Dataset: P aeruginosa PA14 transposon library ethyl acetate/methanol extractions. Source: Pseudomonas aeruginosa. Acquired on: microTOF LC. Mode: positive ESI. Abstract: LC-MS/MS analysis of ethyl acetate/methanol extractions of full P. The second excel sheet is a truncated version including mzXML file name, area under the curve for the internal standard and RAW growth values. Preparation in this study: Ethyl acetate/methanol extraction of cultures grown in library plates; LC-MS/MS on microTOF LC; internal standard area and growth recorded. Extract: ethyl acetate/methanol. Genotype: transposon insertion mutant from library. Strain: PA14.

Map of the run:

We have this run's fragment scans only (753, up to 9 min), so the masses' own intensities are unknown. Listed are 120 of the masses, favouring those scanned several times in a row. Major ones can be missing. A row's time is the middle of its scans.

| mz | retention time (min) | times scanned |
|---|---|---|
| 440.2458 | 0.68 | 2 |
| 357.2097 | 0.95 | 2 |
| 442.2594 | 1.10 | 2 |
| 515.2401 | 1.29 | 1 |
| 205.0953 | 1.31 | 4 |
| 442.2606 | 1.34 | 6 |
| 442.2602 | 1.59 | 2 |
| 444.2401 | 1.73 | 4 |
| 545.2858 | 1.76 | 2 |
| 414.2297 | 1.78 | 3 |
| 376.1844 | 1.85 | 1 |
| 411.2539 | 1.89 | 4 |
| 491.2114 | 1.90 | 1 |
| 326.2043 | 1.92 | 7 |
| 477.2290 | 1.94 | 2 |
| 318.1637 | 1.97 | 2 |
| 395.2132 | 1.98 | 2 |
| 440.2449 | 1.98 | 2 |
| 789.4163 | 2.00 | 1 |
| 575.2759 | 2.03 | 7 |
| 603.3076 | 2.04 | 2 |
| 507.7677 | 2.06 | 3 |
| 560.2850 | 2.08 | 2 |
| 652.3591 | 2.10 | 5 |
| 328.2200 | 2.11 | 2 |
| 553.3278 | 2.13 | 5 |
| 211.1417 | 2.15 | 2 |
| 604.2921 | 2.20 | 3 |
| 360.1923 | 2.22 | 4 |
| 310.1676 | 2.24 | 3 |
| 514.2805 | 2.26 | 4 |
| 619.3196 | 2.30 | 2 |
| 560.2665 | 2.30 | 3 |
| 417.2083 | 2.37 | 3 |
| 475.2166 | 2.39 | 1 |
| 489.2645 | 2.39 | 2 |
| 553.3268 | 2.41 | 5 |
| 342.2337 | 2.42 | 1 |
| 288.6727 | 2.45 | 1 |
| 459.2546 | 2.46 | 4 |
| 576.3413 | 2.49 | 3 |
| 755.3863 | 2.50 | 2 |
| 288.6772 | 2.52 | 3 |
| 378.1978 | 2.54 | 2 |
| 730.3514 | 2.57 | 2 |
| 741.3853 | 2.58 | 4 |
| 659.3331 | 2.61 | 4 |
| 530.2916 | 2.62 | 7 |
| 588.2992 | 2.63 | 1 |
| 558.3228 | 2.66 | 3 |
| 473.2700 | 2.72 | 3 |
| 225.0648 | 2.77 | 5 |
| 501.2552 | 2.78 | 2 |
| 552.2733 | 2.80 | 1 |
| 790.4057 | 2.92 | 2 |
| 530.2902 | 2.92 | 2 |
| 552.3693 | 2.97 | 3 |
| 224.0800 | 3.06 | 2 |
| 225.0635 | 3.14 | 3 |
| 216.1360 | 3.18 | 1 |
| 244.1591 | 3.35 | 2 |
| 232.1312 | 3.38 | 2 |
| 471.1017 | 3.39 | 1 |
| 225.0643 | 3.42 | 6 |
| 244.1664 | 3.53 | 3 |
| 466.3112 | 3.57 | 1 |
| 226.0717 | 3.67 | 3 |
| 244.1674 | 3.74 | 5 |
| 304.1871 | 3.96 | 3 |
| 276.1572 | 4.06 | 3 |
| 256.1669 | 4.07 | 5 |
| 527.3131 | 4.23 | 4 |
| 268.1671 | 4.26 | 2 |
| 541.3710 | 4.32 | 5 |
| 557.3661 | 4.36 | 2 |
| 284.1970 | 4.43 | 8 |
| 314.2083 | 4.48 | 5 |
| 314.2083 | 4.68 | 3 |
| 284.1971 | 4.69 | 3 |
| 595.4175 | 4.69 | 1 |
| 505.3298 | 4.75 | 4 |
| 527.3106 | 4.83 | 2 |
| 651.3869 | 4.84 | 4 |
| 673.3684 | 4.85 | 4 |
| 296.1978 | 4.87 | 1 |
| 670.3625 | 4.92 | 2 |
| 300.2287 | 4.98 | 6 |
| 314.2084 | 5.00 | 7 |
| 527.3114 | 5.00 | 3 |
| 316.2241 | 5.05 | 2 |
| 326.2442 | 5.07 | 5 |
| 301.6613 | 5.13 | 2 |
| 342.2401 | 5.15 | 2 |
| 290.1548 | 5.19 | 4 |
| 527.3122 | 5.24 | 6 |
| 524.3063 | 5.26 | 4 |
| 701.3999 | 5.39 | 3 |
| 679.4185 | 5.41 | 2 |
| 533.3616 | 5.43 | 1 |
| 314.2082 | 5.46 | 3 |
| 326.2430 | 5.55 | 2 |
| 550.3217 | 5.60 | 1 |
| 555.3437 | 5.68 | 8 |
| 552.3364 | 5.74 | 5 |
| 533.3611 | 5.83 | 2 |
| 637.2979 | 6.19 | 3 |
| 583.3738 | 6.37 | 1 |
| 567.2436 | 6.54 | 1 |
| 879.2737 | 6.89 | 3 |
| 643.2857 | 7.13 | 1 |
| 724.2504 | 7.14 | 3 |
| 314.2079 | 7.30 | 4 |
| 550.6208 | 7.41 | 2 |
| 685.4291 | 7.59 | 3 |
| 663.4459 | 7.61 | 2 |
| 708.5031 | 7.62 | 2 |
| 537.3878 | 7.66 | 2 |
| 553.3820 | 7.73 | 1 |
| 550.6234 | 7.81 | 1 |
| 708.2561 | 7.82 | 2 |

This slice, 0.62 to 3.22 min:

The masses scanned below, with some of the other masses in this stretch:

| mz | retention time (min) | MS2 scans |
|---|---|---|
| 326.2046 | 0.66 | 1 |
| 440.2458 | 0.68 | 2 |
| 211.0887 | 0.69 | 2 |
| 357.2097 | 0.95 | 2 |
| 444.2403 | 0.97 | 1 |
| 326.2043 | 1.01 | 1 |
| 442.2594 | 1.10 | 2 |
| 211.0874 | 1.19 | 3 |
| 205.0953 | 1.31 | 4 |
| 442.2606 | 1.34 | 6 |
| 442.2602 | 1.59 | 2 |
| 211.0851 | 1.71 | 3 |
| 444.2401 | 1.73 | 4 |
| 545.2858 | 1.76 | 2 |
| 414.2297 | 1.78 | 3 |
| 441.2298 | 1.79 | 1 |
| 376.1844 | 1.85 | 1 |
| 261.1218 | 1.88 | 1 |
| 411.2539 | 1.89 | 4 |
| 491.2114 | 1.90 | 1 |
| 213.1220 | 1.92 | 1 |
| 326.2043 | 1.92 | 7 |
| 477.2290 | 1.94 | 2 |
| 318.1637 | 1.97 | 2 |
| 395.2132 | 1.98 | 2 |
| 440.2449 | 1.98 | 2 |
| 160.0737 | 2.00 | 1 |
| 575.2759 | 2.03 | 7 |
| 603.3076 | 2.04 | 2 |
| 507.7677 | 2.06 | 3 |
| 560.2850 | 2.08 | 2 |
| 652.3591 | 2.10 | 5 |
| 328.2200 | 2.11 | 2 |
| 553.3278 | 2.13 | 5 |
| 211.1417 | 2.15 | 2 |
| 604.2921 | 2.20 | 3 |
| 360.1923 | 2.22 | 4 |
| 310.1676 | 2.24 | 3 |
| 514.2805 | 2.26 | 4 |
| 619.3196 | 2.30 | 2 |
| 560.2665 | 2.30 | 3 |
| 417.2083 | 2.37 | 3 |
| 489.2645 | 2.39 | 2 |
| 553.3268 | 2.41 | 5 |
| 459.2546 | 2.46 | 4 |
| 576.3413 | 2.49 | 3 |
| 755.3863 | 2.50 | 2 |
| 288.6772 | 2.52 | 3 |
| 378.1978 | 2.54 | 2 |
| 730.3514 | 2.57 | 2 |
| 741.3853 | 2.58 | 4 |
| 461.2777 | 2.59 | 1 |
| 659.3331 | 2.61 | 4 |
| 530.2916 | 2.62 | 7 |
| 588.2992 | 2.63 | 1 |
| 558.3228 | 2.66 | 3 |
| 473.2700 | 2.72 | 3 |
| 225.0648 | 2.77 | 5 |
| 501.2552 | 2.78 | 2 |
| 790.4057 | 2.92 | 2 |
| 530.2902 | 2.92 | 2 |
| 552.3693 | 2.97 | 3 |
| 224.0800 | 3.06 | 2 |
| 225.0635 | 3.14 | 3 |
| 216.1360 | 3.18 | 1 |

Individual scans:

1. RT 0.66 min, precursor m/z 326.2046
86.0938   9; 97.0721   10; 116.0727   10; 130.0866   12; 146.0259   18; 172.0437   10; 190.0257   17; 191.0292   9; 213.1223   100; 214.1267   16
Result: Tentative composition C16H28N3O4+.
Peaks: 213.1223: C10H17N2O3+; 130.0866: C6H12NO2+
Possible structures for C16H27N3O4 [M+H]+ (probability): 0.35 Ile-Pro-Pro, CCC(C)C(N)C(=O)N1CCCC1C(=O)N1CCCC1C(=O)O; 0.16 Leu-Pro-Pro, CC(C)CC(N)C(=O)N1CCCC1C(=O)N1CCCC1C(=O)O; 0.49 other

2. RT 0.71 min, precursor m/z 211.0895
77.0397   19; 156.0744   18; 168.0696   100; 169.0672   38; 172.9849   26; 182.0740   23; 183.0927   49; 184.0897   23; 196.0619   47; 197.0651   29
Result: [M+H]+ of C13H10N2O; best candidate, uncertain: Pyocyanin, C[n+]1c2ccccc2nc2c([O-])cccc21.

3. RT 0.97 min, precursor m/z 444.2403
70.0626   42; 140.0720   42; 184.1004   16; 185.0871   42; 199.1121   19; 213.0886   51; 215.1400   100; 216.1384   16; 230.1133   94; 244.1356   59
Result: Tentative composition C25H34NO6+. This spectrum alone may not be enough to confirm it.
Peaks: 244.1356: C15H18NO2+; 216.1384: C14H18NO+; 213.0886: C14H13O2+; 199.1121: C14H15O+

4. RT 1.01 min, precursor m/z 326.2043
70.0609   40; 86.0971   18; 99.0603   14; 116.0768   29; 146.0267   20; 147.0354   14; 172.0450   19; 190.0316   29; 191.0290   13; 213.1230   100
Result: Tentative composition C16H28N3O4+. Much of the strong signal is not assigned to this ion.

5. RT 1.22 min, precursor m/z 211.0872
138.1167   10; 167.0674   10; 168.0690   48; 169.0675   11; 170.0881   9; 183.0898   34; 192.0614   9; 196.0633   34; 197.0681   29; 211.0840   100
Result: Tentative composition C13H11N2O+. This scan alone may not settle the call.

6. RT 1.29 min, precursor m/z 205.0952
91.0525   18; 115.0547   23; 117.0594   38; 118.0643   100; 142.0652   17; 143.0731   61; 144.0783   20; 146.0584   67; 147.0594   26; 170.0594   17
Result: [M+H]+ of C11H12N2O2; best candidate, uncertain: Tryptophan, NC(Cc1c[nH]c2ccccc12)C(=O)O. Likely class: Indoles and derivatives.
Peaks: 170.0594: C11H8NO+; 146.0584: C9H8NO+; 142.0652: C10H8N+; 118.0643: C8H8N+; 115.0547: C9H7+; 91.0525: C7H7+
Possible structures for C11H12N2O2 [M+H]+ (probability): 0.69 Tryptophan, NC(Cc1c[nH]c2ccccc12)C(=O)O; 0.31 other

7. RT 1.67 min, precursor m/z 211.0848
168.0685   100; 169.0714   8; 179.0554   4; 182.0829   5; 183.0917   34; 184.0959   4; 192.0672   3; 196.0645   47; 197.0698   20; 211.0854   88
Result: [M+H]+ of C13H10N2O, probably Pyocyanin, C[n+]1c2ccccc2nc2c([O-])cccc21. Likely class: Diazanaphthalenes.
Peaks: 211.0854: precursor; 183.0917: C12H11N2+
Possible structures for C13H10N2O [M+H]+ (probability): 0.89 Pyocyanin, C[n+]1c2ccccc2nc2c([O-])cccc21; 0.11 other

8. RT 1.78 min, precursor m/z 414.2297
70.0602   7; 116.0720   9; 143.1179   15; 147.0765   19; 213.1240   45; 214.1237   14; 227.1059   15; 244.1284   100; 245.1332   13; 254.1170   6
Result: Tentative composition C24H32NO5+. Another ion of the same compound would help confirm this.
Peaks: 254.1170: C16H16NO2+; 227.1059: C15H15O2+; 214.1237: C14H16NO+; 116.0720: C5H10NO2+

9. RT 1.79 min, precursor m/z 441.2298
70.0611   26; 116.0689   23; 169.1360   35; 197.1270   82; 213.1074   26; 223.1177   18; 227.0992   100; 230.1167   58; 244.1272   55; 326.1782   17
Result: Tentative composition C26H33O6+. This spectrum alone may not be enough to confirm it. Much of the strong signal is not assigned to this ion.

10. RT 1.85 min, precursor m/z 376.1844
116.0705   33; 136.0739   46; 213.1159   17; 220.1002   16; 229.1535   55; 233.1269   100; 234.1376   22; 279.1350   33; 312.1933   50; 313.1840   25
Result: Tentative composition C19H26N3O5+. This scan alone may not settle the call.
Peaks: 279.1350: C14H19N2O4+; 233.1269: C13H17N2O2+; 229.1535: C11H21N2O3+; 136.0739: C8H10NO+; 116.0705: C5H10NO2+
Possible structures for C19H25N3O5 [M+H]+ (probability): 0.24 Pro-Tyr-Pro, O=C(NC(Cc1ccc(O)cc1)C(=O)N1CCCC1C(=O)O)C1CCCN1; 0.76 other

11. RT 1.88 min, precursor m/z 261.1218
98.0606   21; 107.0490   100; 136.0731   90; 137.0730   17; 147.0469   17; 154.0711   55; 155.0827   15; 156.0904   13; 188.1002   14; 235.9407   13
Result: [M+H]+ of C14H16N2O3; a weak lead is cyclo(tyrosyl-prolyl), O=C1NC(Cc2ccc(O)cc2)C(=O)N2CCCC12 or something close to it. Much of the strong signal is not assigned to this ion.

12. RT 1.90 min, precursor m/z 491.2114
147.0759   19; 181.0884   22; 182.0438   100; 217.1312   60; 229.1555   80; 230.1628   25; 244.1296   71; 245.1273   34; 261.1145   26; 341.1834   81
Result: Likely formula C20H34N4O8S ([M+H]+, ion C20H35N4O8S+).
Peaks: 244.1296: C10H18N3O4+; 229.1555: C11H21N2O3+; 182.0438: C8H8NO4+; 181.0884: C7H17O3S+; 147.0759: C5H11N2O3+

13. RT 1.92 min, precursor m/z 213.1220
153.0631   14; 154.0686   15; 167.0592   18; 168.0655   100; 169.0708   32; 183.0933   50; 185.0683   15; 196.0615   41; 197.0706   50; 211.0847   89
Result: Tentative composition C10H17N2O3+. Possibly formed in the source. Much of the strong signal is not assigned to this ion.

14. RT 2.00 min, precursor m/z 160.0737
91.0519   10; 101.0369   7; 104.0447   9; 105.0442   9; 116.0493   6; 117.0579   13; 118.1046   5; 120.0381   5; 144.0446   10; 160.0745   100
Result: Tentative composition C8H11NNaO+. This scan alone may not settle the call.

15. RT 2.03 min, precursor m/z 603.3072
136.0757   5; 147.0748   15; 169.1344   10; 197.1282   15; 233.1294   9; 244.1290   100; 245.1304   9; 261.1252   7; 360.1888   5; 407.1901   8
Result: [M+H]+ of C29H42N6O8; probably CC(C)C(N)C(=O)N1CCCC1C(=O)NC(Cc1ccc(O)cc1)C(=O)N1CCCC1C(=O)NC(CCC(N)=O)C(=O)O or a near isomer.
Peaks: 244.1290: C10H18N3O4+; 233.1294: C13H17N2O2+; 197.1282: C10H17N2O2+; 169.1344: C9H17N2O+; 136.0757: C8H10NO+

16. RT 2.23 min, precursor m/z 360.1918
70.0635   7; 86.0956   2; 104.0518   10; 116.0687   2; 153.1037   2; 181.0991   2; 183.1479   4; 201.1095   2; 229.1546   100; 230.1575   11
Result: Likely formula C16H29N3O4S ([M+H]+, ion C16H30N3O4S+).
Peaks: 229.1546: C11H21N2O3+; 183.1479: C10H19N2O+; 104.0518: C4H10NS+; 70.0635: C4H8N+
Possible structures for C16H29N3O4S [M+H]+ (probability): 0.26 Met-Pro-Ile, CCC(C)C(NC(=O)C1CCCN1C(=O)C(N)CCSC)C(=O)O; 0.21 Met-Pro-Leu, CSCCC(N)C(=O)N1CCCC1C(=O)NC(CC(C)C)C(=O)O; 0.53 other

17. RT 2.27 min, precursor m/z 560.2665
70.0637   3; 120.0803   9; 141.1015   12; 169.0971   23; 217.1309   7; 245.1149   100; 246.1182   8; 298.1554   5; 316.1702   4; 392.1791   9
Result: [M+H]+ of C27H37N5O8; probably CC(N)C(=O)N1CCCC1C(=O)NC(Cc1ccccc1)C(=O)N1CCCC1C(=O)NC(CCC(=O)O)C(=O)O or a near isomer. Likely class: Polypeptides.
Peaks: 169.0971: C8H13N2O2+; 141.1015: C7H13N2O+; 120.0803: C8H10N+

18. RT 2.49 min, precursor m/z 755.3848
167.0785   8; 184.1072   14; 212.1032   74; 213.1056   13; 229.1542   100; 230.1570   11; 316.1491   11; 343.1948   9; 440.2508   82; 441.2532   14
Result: Likely formula C33H54N8O12 ([M+H]+, ion C33H55N8O12+).
Peaks: 212.1032: C9H14N3O3+; 184.1072: C8H14N3O2+

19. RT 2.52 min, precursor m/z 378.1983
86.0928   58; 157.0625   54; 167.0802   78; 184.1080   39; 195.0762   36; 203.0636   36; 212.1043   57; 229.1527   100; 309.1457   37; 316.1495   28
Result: Probably not a sample metabolite as such: magnesium adduct ion, MgC18H30N2O5+.

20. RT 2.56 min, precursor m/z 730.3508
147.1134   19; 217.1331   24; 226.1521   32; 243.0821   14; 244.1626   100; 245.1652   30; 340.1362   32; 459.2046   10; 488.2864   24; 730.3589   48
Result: Likely formula C35H51N7O8S ([M+H]+, ion C35H52N7O8S+).
Peaks: 730.3589: precursor; 244.1626: C11H22N3O3+; 226.1521: C6H20N5O4+; 217.1331: C13H17N2O+; 147.1134: C6H15N2O2+

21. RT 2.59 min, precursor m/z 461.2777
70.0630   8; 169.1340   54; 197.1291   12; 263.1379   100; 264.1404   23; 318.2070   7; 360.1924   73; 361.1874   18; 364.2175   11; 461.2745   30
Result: Likely formula C22H38N4O5 ([M+Na]+, ion C22H38N4NaO5+). Likely class: Polypeptides. Another ion of the same compound would help confirm this.
Peaks: 461.2745: precursor; 364.2175: C17H31N3NaO4+; 169.1340: C9H17N2O+

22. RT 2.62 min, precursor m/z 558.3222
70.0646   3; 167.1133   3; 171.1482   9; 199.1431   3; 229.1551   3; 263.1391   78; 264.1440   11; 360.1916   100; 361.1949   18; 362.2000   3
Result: [M+H]+ of C29H43N5O6; probably CC(C)C(N)C(=O)NC(C(=O)N1CCCC1C(=O)N1CCCC1C(=O)NC(Cc1ccccc1)C(=O)O)C(C)C or a near isomer. Likely class: Polypeptides.
Peaks: 263.1391: C14H19N2O3+; 171.1482: C9H19N2O+

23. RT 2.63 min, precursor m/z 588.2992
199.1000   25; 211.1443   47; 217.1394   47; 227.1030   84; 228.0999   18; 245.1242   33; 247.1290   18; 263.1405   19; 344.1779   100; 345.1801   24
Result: Likely formula C29H41N5O8 ([M+H]+, ion C29H42N5O8+). This scan alone may not settle the call.
Peaks: 247.1290: C10H19N2O5+; 245.1242: C9H17N4O4+; 227.1030: C10H15N2O4+; 211.1443: C11H19N2O2+

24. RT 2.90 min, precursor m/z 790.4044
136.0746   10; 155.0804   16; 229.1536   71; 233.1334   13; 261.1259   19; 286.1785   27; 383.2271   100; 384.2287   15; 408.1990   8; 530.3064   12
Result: [M+H]+ of C41H55N7O9; probably CCC(C)C(NC(=O)C1CCCN1C(=O)CNC(=O)C1CCCN1C(=O)C(Cc1ccccc1)NC(=O)C1CCCN1C(=O)C(N)Cc1ccc(O)cc1)C(=O)O or a near isomer.
Peaks: 229.1536: C11H21N2O3+; 155.0804: C7H11N2O2+; 136.0746: C8H10NO+

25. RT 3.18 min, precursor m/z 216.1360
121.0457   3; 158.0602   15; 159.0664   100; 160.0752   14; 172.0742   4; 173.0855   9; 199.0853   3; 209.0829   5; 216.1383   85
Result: [M+H]+ of C14H17NO; best candidate, uncertain: Pseudane V, CCCCCc1cc(=O)c2ccccc2[nH]1. Likely class: Quinolines and derivatives.
Peaks: 216.1383: precursor; 160.0752: C10H10NO+; 158.0602: C10H8NO+
Possible structures for C14H17NO [M+H]+ (probability): 0.54 Pseudane V, CCCCCc1cc(=O)c2ccccc2[nH]1; 0.10 2-isopentylquinoline-4-one, CC(C)CCc1cc(=O)c2ccccc2[nH]1; 0.36 other

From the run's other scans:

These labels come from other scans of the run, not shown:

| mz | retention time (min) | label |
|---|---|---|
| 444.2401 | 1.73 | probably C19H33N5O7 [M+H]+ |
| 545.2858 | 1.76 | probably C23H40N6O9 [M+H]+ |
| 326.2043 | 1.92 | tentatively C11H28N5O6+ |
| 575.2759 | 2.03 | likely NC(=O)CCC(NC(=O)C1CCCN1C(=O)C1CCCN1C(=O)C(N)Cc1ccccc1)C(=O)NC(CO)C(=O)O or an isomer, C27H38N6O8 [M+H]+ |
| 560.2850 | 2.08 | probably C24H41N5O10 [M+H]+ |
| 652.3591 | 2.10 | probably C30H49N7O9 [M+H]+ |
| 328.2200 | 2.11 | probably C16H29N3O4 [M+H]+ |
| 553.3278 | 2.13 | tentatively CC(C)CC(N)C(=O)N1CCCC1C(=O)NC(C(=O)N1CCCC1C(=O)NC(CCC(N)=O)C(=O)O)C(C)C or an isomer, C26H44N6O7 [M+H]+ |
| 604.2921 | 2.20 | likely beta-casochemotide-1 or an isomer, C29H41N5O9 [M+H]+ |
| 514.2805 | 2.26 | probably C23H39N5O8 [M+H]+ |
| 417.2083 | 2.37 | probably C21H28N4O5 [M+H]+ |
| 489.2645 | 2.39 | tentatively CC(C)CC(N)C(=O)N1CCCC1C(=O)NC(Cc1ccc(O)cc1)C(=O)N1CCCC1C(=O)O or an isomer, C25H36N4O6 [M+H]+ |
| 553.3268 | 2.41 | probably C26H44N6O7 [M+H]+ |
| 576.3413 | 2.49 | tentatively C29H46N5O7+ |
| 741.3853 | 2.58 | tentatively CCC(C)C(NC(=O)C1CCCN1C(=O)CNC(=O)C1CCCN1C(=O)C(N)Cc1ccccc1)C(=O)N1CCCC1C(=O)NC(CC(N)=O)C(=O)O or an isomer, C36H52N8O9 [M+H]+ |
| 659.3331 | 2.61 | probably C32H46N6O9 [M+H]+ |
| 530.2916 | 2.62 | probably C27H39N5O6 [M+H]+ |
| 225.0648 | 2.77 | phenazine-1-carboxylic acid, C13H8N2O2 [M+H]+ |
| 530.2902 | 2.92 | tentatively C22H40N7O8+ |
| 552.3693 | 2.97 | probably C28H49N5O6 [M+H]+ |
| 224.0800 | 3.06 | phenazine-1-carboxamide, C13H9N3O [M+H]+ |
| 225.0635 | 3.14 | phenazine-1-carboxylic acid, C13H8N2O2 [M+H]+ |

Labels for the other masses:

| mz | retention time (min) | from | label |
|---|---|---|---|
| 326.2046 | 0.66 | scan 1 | tentatively C16H28N3O4+ |
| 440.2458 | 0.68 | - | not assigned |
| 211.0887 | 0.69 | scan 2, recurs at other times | tentatively Pyocyanin, C13H10N2O [M+H]+ (perhaps background, or a peak's tail) |
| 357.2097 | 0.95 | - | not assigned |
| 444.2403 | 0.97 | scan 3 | tentatively C25H34NO6+ |
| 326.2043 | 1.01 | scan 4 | tentatively C16H28N3O4+ (the spectrum may be mixed) |
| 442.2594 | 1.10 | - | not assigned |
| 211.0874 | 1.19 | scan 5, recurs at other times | tentatively C13H11N2O+ (perhaps background, or a peak's tail) |
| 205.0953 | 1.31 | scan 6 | tentatively Tryptophan, C11H12N2O2 [M+H]+ |
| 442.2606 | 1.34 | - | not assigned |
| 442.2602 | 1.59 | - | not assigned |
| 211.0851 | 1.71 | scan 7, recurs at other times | likely Pyocyanin, C13H10N2O [M+H]+ (perhaps background, or a peak's tail) |
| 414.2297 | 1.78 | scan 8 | tentatively C24H32NO5+ |
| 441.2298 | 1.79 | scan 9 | tentatively C26H33O6+ (the spectrum may be mixed) |
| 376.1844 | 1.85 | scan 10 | tentatively C19H26N3O5+ |
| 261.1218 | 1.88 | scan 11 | tentatively cyclo(tyrosyl-prolyl) or an isomer, C14H16N2O3 [M+H]+ (the spectrum may be mixed) |
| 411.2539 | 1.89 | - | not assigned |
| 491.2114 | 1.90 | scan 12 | probably C20H34N4O8S [M+H]+ |
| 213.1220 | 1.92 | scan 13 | tentatively C10H17N2O3+ (the spectrum may be mixed) |
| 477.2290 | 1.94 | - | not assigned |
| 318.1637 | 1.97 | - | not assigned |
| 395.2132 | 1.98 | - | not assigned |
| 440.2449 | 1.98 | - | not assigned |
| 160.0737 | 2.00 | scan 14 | tentatively C8H11NNaO+ |
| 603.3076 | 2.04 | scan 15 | likely CC(C)C(N)C(=O)N1CCCC1C(=O)NC(Cc1ccc(O)cc1)C(=O)N1CCCC1C(=O)NC(CCC(N)=O)C(=O)O or an isomer, C29H42N6O8 [M+H]+ |
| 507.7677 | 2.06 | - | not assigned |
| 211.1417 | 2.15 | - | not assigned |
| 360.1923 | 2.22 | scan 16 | probably C16H29N3O4S [M+H]+ |
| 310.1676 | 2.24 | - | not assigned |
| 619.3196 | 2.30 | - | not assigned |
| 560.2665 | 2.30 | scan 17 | likely CC(N)C(=O)N1CCCC1C(=O)NC(Cc1ccccc1)C(=O)N1CCCC1C(=O)NC(CCC(=O)O)C(=O)O or an isomer, C27H37N5O8 [M+H]+ |
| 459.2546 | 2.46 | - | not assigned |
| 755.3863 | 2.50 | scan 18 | probably C33H54N8O12 [M+H]+ |
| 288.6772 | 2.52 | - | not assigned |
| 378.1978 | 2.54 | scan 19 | probably a magnesium adduct ion |
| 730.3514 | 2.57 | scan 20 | probably C35H51N7O8S [M+H]+ |
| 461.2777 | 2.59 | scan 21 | probably C22H38N4O5 [M+Na]+ |
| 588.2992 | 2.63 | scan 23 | probably C29H41N5O8 [M+H]+ |
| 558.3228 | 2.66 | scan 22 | likely CC(C)C(N)C(=O)NC(C(=O)N1CCCC1C(=O)N1CCCC1C(=O)NC(Cc1ccccc1)C(=O)O)C(C)C or an isomer, C29H43N5O6 [M+H]+ |
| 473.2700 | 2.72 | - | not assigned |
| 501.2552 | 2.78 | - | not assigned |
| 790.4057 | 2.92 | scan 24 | likely CCC(C)C(NC(=O)C1CCCN1C(=O)CNC(=O)C1CCCN1C(=O)C(Cc1ccccc1)NC(=O)C1CCCN1C(=O)C(N)Cc1ccc(O)cc1)C(=O)O or an isomer, C41H55N7O9 [M+H]+ |
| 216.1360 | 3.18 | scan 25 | tentatively Pseudane V, C14H17NO [M+H]+ |